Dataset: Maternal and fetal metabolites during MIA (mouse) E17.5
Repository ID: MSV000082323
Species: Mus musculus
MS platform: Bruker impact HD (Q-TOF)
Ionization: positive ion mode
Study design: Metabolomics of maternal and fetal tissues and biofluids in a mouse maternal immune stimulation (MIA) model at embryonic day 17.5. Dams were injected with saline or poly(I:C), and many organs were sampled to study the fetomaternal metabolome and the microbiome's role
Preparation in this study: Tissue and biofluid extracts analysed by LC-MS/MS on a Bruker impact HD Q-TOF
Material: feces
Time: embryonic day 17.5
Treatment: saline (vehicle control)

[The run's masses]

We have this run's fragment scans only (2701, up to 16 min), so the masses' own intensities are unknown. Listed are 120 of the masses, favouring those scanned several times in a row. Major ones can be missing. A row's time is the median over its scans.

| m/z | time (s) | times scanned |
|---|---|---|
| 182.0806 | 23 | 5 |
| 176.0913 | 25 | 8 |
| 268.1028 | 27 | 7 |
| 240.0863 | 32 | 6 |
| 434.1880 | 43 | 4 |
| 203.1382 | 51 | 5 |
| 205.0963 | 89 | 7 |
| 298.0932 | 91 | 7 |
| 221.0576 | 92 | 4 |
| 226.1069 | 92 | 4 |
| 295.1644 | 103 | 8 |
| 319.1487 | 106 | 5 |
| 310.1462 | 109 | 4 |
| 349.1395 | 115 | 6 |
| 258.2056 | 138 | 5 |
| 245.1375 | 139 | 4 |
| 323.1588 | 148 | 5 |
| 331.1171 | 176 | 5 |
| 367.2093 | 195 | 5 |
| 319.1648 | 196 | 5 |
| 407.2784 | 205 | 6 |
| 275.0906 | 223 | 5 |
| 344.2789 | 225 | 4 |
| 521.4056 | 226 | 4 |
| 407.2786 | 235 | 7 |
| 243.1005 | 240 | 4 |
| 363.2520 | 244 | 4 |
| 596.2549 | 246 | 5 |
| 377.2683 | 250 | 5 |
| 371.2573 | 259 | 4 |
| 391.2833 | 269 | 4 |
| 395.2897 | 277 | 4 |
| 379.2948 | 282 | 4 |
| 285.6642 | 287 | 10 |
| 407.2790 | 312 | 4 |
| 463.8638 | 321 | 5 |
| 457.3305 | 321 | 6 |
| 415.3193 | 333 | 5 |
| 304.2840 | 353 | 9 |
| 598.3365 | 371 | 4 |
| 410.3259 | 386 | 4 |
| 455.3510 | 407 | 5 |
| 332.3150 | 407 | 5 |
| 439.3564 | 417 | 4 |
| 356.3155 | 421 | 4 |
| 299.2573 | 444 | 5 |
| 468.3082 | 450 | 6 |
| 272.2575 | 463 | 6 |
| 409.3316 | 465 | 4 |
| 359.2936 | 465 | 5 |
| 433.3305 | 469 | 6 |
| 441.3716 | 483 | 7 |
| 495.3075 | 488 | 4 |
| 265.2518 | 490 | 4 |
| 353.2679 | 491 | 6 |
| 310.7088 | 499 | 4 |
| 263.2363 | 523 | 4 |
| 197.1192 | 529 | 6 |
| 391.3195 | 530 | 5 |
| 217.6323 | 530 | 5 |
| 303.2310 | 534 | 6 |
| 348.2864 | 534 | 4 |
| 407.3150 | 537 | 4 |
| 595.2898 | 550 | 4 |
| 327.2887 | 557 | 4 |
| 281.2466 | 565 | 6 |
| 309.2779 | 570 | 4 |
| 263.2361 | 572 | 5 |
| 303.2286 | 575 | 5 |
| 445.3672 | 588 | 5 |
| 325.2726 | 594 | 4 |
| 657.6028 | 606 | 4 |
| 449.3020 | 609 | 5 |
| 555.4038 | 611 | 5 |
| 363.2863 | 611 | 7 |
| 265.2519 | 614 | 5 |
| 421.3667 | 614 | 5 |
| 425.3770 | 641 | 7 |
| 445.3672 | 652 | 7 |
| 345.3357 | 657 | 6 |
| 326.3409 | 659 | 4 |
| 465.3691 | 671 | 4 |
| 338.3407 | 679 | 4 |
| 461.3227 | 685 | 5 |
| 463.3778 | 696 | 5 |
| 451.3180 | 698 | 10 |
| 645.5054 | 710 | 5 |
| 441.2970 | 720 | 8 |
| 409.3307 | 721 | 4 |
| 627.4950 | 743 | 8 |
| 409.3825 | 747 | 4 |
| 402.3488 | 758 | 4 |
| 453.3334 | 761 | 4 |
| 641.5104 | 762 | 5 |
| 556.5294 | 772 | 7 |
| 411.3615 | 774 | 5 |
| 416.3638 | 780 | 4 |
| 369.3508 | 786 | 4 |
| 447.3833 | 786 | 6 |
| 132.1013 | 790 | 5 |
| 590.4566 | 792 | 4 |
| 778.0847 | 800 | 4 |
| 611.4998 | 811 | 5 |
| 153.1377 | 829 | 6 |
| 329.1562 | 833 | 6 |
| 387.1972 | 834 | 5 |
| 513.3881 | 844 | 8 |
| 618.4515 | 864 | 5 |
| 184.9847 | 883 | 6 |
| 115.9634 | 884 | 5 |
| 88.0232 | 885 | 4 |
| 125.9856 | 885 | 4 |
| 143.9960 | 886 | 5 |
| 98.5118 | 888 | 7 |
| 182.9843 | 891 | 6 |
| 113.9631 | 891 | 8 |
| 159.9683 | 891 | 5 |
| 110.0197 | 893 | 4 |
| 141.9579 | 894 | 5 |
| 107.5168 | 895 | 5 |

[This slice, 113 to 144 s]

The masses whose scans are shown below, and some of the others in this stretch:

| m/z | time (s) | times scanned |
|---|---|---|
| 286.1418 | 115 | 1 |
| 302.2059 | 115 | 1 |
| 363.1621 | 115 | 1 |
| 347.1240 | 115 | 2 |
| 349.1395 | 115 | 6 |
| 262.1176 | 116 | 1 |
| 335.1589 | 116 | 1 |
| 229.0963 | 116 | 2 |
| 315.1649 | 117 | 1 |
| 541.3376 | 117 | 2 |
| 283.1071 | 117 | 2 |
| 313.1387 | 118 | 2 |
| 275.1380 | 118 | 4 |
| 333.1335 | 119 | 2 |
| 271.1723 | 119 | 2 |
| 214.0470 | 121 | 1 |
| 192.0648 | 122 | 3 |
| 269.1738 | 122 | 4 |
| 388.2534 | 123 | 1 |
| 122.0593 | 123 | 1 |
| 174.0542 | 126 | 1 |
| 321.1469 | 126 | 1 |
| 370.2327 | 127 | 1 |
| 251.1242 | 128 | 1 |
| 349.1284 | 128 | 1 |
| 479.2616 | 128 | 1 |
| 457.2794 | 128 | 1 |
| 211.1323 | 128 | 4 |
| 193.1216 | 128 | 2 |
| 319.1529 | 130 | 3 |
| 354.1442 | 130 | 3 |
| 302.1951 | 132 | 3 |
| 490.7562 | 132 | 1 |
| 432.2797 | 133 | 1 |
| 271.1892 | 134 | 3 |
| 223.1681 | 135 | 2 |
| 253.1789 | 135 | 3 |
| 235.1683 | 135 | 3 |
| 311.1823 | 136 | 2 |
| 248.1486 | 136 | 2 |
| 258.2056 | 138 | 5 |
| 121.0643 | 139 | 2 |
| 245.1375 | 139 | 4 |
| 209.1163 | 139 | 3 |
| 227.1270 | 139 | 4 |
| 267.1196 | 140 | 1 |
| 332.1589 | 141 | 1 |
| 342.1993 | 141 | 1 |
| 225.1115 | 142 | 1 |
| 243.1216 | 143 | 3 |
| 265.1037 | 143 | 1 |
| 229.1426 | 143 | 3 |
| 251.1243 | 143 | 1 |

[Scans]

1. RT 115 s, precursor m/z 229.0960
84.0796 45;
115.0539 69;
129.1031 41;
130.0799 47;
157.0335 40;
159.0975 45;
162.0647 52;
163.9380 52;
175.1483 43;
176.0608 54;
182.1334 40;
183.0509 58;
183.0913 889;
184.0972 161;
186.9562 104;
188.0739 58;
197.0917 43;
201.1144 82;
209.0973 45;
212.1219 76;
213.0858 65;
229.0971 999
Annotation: Best ion formula, uncertain: C13H13N2O2+.
Annotated peaks: m/z 229.0971 C13H13N2O2+ (precursor); m/z 183.0913 C12H11N2+ loss of CH2O2; m/z 115.0539 C9H7+

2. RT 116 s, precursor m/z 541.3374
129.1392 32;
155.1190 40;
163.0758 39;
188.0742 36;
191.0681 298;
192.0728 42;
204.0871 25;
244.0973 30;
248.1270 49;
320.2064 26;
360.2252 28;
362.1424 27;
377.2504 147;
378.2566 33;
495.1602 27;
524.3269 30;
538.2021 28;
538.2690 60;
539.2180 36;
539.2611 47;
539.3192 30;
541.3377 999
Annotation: C30H45N4O5+; most likely C30H44N4O5 as [M+H]+. No structure assigned. A better scan would help confirm this.
Annotated peaks: m/z 541.3377 C30H45N4O5+ (precursor); m/z 377.2504 C20H33N4O3+; m/z 360.2252 C20H30N3O3+; m/z 248.1270 C14H18NO3+; m/z 244.0973 C14H14NO3+; m/z 204.0871 C8H14NO5+; m/z 129.1392 C7H17N2+

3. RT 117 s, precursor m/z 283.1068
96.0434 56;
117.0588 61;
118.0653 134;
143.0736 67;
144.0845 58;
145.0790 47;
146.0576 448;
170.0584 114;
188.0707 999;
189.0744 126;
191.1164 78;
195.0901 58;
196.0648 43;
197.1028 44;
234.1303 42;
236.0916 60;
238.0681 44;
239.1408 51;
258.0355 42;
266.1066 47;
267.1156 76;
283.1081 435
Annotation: C16H15N2O3+; most likely C16H14N2O3 as [M+H]+. No structure assigned.
Annotated peaks: m/z 283.1081 C16H15N2O3+ (precursor); m/z 195.0901 C13H11N2+ loss of C3H4O3; m/z 188.0707 C11H10NO2+ loss of C5H5NO; m/z 170.0584 C11H8NO+; m/z 118.0653 C8H8N+; m/z 96.0434 C5H6NO+

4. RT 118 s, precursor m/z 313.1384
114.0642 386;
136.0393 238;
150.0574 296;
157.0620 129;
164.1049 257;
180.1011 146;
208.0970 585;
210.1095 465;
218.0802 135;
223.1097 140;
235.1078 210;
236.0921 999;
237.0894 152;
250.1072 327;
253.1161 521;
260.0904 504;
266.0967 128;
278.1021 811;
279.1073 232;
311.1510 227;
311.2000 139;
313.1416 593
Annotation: Losses from the precursor: H2O + NH3 to 278.1021, C2H4O2 to 253.1161. Formula candidates: C14H21N2O6+ 0.86. The first would be C14H20N2O6 as [M+H]+. If C14H21N2O6+: fragment formulas: 278.1021 C14H16NO5+, 260.0904 C14H14NO4+, 253.1161 C12H17N2O4+, 250.1072 C13H16NO4+, 236.0921 C12H14NO4+, 235.1078 C12H15N2O3+, 218.0802 C12H12NO3+, 208.0970 C11H14NO3+, 180.1011 C10H14NO2+, 136.0393 C7H6NO2+.

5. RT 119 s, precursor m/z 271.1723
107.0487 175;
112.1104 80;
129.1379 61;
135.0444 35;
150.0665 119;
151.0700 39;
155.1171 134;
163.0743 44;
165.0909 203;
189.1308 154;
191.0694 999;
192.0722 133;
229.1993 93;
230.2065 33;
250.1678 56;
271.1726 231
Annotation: By mass alone: 129.1379 C7H17N2+, 112.1104 C7H14N+.

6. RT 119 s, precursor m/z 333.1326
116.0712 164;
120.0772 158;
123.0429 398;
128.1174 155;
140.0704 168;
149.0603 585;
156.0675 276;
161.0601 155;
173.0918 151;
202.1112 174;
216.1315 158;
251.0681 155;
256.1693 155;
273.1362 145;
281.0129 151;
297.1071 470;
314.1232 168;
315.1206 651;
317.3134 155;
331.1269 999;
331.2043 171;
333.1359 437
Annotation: Best ion formula, uncertain: C18H21O6+. Much of the strong signal is not assigned to this ion.

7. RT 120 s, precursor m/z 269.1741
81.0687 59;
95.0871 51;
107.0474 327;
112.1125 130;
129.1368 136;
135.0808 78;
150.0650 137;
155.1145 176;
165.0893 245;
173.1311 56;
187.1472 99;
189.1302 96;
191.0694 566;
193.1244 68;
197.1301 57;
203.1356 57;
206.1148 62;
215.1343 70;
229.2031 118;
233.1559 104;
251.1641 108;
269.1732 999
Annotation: C15H25O4+; most likely C15H24O4 as [M+H]+. No structure assigned. Much of the strong signal is not assigned to this ion.

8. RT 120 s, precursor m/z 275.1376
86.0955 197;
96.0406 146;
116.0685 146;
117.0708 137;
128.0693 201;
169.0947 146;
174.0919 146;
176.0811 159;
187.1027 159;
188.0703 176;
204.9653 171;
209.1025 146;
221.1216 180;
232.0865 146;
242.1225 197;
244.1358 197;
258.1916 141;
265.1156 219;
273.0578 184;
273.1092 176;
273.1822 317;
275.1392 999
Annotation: Best ion formula, uncertain: C15H19N2O3+. A better scan would help confirm this.

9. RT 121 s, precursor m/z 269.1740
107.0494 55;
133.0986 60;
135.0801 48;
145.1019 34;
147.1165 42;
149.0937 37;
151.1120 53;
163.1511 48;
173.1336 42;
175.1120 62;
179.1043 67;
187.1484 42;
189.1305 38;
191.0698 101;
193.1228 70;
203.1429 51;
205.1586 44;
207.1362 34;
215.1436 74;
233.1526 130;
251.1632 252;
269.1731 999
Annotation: C15H25O4+; most likely C15H24O4 as [M+H]+. No structure assigned.
Annotated peaks: m/z 269.1731 C15H25O4+ (precursor); m/z 251.1632 C15H23O3+ loss of H2O; m/z 233.1526 C15H21O2+ loss of 2 H2O; m/z 215.1436 C15H19O+ loss of 3 H2O; m/z 207.1362 C13H19O2+ loss of C2H6O2; m/z 205.1586 C14H21O+ loss of CH2O2 + H2O; m/z 203.1429 C14H19O+; m/z 187.1484 C14H19+; m/z 175.1120 C12H15O+; m/z 151.1120 C10H15O+; m/z 147.1165 C11H15+; m/z 135.0801 C9H11O+; m/z 107.0494 C7H7O+

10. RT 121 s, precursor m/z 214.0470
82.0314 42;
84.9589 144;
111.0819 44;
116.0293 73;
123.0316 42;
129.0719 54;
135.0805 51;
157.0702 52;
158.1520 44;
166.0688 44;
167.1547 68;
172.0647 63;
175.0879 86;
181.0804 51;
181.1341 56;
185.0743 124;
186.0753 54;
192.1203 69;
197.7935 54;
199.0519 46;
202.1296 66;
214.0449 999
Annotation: Composition C10H9NNaO3+; not identified further. Another ion of the same compound would help confirm this.

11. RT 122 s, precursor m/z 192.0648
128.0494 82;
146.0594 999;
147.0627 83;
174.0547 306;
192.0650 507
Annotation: Composition C10H10NO3+; not identified further. Likely class: Indoles and derivatives.
Annotated peaks: m/z 192.0650 C10H10NO3+ (precursor); m/z 174.0547 C10H8NO2+ loss of H2O; m/z 146.0594 C9H8NO+ loss of CH2O2; m/z 128.0494 C9H6N+ loss of CH2O2 + H2O

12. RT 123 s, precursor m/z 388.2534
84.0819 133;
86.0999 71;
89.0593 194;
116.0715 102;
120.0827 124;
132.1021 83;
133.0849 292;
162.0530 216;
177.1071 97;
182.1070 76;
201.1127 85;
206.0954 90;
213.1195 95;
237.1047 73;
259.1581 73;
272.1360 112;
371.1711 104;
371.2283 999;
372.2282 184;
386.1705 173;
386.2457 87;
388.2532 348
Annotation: Best ion formula, uncertain: C16H38NO9+. The call may need more than this one scan.
Candidates for C16H34O9 [M+NH4]+, with the chance of each: 0.29 Octaethylene glycol, OCCOCCOCCOCCOCCOCCOCCOCCO; 0.71 none of these
Annotated peaks: m/z 388.2532 C16H38NO9+ (precursor); m/z 371.2283 C16H35O9+ loss of NH3; m/z 133.0849 C6H13O3+; m/z 89.0593 C4H9O2+

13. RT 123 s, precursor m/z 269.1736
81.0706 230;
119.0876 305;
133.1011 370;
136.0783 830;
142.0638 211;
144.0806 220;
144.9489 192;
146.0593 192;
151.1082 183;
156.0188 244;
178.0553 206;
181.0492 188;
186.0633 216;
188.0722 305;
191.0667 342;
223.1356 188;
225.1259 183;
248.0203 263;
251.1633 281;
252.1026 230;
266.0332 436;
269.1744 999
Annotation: Best ion formula, uncertain: C15H25O4+. Much of the strong signal is not assigned to this ion.

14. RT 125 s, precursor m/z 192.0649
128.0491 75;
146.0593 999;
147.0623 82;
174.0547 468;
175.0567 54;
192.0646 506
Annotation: Composition C10H10NO3+; not identified further. Likely class: Indoles and derivatives.
Annotated peaks: m/z 192.0646 C10H10NO3+ (precursor); m/z 174.0547 C10H8NO2+ loss of H2O; m/z 146.0593 C9H8NO+ loss of CH2O2; m/z 128.0491 C9H6N+ loss of CH2O2 + H2O

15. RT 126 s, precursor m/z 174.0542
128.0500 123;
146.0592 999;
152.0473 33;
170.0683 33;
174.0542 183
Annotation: Best ion formula, uncertain: C10H8NO2+. A better scan would help confirm this.
Candidates, with the chance of each: 0.18 (2-oxo-2,3-dihydro-1H-indol-3-yl)acetic acid, O=C(O)CC1C(O)=Nc2ccccc21 as [M+H-H2O]+; 0.03 N-Phenylmaleimide, O=C1C=CC(=O)N1c1ccccc1 as [M+H]+; 0.79 none of these
Annotated peaks: m/z 174.0542 C10H8NO2+ (precursor); m/z 146.0592 C9H8NO+ loss of CO; m/z 128.0500 C9H6N+ loss of CH2O2

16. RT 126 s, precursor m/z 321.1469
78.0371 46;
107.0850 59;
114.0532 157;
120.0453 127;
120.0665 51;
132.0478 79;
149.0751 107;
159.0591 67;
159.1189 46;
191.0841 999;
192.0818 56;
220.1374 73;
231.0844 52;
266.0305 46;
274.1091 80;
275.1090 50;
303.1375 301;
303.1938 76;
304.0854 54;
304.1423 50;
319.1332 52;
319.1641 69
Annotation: Best ion formula, uncertain: C13H25N2O5S+. A better scan would help confirm this.
Annotated peaks: m/z 303.1375 C13H23N2O4S+ loss of H2O; m/z 274.1091 C12H20NO4S+ loss of CH5NO; m/z 191.0841 C7H15N2O2S+; m/z 159.1189 C9H19S+; m/z 132.0478 C5H10NOS+; m/z 107.0850 C8H11+; m/z 78.0371 C2H8NS+

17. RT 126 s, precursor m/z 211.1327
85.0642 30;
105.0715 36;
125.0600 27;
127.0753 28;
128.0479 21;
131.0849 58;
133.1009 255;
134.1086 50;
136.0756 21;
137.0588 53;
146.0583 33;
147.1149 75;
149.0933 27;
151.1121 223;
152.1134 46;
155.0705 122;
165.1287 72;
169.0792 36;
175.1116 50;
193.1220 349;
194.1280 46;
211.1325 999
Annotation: C12H18O3, [M+H]+: Jasmonic acid or an isomer (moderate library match). CCC=CCC1C(=O)CCC1CC(=O)O. Compound class: Lipids and lipid-like molecules > Fatty Acyls.
Annotated peaks: m/z 211.1325 C12H19O3+ (precursor); m/z 193.1220 C12H17O2+ loss of H2O; m/z 175.1116 C12H15O+ loss of 2 H2O; m/z 155.0705 C8H11O3+ loss of C4H8; m/z 151.1121 C10H15O+ loss of C2H4O2; m/z 137.0588 C8H9O2+ loss of C4H10O; m/z 133.1009 C10H13+ loss of C2H6O3; m/z 131.0849 C10H11+; m/z 85.0642 C5H9O+

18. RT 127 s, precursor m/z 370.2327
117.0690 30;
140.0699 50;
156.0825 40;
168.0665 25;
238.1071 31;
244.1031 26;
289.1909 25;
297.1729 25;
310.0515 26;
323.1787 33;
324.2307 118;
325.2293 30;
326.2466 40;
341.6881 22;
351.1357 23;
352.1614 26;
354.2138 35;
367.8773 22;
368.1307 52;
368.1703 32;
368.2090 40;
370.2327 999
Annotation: By mass alone: 117.0690 C9H9+.

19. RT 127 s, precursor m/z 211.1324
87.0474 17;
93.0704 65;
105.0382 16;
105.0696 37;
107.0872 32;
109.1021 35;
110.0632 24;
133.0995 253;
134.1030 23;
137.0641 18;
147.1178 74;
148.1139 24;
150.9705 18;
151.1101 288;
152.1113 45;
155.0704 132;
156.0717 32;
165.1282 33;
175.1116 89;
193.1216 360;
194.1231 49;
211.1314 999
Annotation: [M+H]+ of C12H18O3, probably Jasmonic acid, CCC=CCC1C(=O)CCC1CC(=O)O.
Candidates for C12H18O3 [M+H]+, with the chance of each: 0.79 Jasmonic acid, CCC=CCC1C(=O)CCC1CC(=O)O; 0.21 none of these
Annotated peaks: m/z 211.1314 C12H19O3+ (precursor); m/z 193.1216 C12H17O2+ loss of H2O; m/z 175.1116 C12H15O+ loss of 2 H2O; m/z 155.0704 C8H11O3+ loss of C4H8; m/z 151.1101 C10H15O+ loss of C2H4O2; m/z 133.0995 C10H13+ loss of C2H6O3; m/z 105.0696 C8H9+; m/z 93.0704 C7H9+

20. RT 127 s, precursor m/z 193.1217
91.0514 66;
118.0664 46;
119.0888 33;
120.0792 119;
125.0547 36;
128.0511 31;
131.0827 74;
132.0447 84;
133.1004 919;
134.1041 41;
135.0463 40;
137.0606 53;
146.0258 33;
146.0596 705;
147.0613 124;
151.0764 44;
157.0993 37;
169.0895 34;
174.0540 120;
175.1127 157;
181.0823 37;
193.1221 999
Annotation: Appears at about the same time as scan 19, and the two masses fit one molecule, C12H18O3, as [M+H]+ there and [M+H-H2O]+ here. From this scan alone: Losses from the precursor: C2H4O2 to 133.1004. By mass alone: 133.1004 C10H13+.

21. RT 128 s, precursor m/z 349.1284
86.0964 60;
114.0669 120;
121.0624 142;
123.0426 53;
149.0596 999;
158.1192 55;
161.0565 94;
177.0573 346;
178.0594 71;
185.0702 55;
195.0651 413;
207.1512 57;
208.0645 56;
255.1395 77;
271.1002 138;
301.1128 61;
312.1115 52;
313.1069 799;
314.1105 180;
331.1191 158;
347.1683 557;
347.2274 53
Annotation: Best ion formula, uncertain: C18H21O7+.
Candidates for C18H20O7 [M+H]+, with the chance of each: 0.20 COc1ccc(C=CC(=O)CC2CC3(O)CC(OC3=O)C2O)cc1O; 0.12 COc1ccc(C=CC(=O)CC2C(O)CC3(O)CC2OC3=O)cc1O; 0.68 none of these
Annotated peaks: m/z 313.1069 C18H17O5+ loss of 2 H2O; m/z 195.0651 C10H11O4+; m/z 149.0596 C9H9O2+; m/z 123.0426 C7H7O2+

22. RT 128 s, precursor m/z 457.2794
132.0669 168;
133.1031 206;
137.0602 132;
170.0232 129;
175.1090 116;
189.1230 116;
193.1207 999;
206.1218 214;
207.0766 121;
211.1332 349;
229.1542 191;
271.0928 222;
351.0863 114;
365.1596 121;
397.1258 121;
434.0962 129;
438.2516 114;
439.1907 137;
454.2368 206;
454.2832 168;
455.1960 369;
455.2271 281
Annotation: Best ion formula, uncertain: C24H41O8+. Much of the strong signal is not assigned to this ion.

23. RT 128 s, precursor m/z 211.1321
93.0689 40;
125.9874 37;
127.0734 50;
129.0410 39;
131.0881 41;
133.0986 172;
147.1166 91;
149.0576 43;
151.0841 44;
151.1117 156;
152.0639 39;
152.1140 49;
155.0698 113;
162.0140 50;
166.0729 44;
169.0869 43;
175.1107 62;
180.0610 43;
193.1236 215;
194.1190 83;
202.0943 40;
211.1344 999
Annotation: Losses from the precursor: 2 H2O to 175.1107, C4H8 to 155.0698, C2H4O2 to 151.1117, CH2O2 + H2O to 147.1166. By mass alone: 151.1117 C10H15O+, 147.1166 C11H15+, 93.0689 C7H9+.

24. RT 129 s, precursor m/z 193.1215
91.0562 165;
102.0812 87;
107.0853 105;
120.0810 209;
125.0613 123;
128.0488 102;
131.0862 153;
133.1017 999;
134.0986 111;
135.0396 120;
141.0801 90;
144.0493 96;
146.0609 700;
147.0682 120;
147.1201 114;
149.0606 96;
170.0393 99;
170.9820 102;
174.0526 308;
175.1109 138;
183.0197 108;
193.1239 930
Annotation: Elutes with scan 19, and together they fit one molecule, C12H18O3, as [M+H]+ there and [M+H-H2O]+ here. Without that clue: Losses from the precursor: H2O to 175.1109. By mass alone: 133.1017 C10H13+, 120.0810 C8H10N+, 107.0853 C8H11+.

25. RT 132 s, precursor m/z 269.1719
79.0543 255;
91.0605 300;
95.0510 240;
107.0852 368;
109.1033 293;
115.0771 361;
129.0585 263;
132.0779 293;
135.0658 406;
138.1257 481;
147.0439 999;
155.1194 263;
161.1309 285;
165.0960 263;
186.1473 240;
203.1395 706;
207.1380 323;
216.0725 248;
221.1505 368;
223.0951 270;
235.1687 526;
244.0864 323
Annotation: No annotation.

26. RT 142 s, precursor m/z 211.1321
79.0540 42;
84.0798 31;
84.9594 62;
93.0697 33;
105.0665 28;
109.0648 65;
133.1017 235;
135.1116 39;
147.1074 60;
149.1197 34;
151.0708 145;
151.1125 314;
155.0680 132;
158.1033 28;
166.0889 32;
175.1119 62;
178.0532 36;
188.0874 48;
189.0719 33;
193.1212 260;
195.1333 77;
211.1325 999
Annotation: Composition C12H19O3+; not identified further. A better scan would help confirm this.

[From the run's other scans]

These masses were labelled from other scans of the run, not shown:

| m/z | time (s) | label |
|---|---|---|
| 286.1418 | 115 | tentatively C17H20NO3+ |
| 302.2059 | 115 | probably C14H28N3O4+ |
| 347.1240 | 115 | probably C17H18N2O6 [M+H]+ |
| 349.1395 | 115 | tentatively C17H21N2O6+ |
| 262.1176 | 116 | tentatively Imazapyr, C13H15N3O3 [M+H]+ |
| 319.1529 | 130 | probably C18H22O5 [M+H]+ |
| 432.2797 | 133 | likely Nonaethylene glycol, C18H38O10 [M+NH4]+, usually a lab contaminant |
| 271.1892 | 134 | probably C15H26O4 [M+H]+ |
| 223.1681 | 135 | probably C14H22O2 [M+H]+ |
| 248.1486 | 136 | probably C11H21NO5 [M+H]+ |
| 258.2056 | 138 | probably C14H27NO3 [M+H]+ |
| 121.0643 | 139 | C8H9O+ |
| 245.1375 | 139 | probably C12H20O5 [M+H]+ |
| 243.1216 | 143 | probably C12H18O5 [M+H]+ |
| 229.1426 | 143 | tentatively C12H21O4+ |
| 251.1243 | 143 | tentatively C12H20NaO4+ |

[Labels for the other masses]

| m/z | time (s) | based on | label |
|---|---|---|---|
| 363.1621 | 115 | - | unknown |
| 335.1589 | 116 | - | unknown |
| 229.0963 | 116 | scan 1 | tentatively C13H13N2O2+ |
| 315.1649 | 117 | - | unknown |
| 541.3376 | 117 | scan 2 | probably C30H44N4O5 [M+H]+ |
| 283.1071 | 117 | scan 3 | probably C16H14N2O3 [M+H]+ |
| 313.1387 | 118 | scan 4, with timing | probably [M+2Na-H]+ of the molecule that gives 269.1738 (C15H24O4) |
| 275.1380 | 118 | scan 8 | tentatively C15H19N2O3+ |
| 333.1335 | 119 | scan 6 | tentatively C18H21O6+ (the spectrum may be mixed) |
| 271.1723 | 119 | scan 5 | unknown |
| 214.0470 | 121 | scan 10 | probably C10H9NNaO3+ |
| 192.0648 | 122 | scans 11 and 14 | C10H10NO3+ |
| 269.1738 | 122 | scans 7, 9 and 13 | probably C15H24O4 [M+H]+ (the spectrum may be mixed) |
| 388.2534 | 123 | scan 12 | tentatively C16H38NO9+ |
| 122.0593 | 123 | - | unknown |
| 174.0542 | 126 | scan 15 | tentatively C10H8NO2+ |
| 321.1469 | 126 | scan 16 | tentatively C13H25N2O5S+ |
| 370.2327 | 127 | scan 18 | unknown |
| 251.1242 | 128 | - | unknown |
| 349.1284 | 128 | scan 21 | tentatively C18H21O7+ |
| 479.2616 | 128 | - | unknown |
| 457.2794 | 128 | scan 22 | tentatively C24H41O8+ (the spectrum may be mixed) |
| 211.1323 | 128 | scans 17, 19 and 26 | likely Jasmonic acid, C12H18O3 [M+H]+ |
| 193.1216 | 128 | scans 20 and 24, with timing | probably [M+H-H2O]+ of the molecule that gives 211.1323 (likely Jasmonic acid) |
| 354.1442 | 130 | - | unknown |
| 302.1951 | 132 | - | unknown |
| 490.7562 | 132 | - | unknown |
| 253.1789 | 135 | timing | probably [M+H-H2O]+ of the molecule that gives 271.1892 (C15H26O4) |
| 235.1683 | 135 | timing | probably [M+H-2H2O]+ of the molecule that gives 271.1892 (C15H26O4) |
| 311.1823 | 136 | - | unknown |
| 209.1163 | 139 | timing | probably [M+H-2H2O]+ of the molecule that gives 245.1375 (C12H20O5) |
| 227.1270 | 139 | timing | probably [M+H-H2O]+ of the molecule that gives 245.1375 (C12H20O5) |
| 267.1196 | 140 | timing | probably [M+Na]+ of the molecule that gives 245.1375 (C12H20O5) |
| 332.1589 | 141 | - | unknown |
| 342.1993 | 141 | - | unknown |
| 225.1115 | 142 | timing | probably [M+H-H2O]+ of the molecule that gives 243.1216 (C12H18O5) |
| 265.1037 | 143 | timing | probably [M+Na]+ of the molecule that gives 243.1216 (C12H18O5) |

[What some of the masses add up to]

- At 122 s, 2 masses probably come from one molecule, C15H24O4: 269.1738 [M+H]+ and 313.1387 [M+2Na-H]+.
- At 128 s, 2 masses probably come from one molecule, likely Jasmonic acid (C12H18O3): 211.1323 [M+H]+ and 193.1216 [M+H-H2O]+.
- At 134 s, 3 masses probably come from one molecule, C15H26O4: 271.1892 [M+H]+, 253.1789 [M+H-H2O]+ and 235.1683 [M+H-2H2O]+.
- At 139 s, 4 masses probably come from one molecule, C12H20O5: 245.1375 [M+H]+, 267.1196 [M+Na]+, 227.1270 [M+H-H2O]+ and 209.1163 [M+H-2H2O]+.
- At 143 s, 3 masses probably come from one molecule, C12H18O5: 243.1216 [M+H]+, 265.1037 [M+Na]+ and 225.1115 [M+H-H2O]+.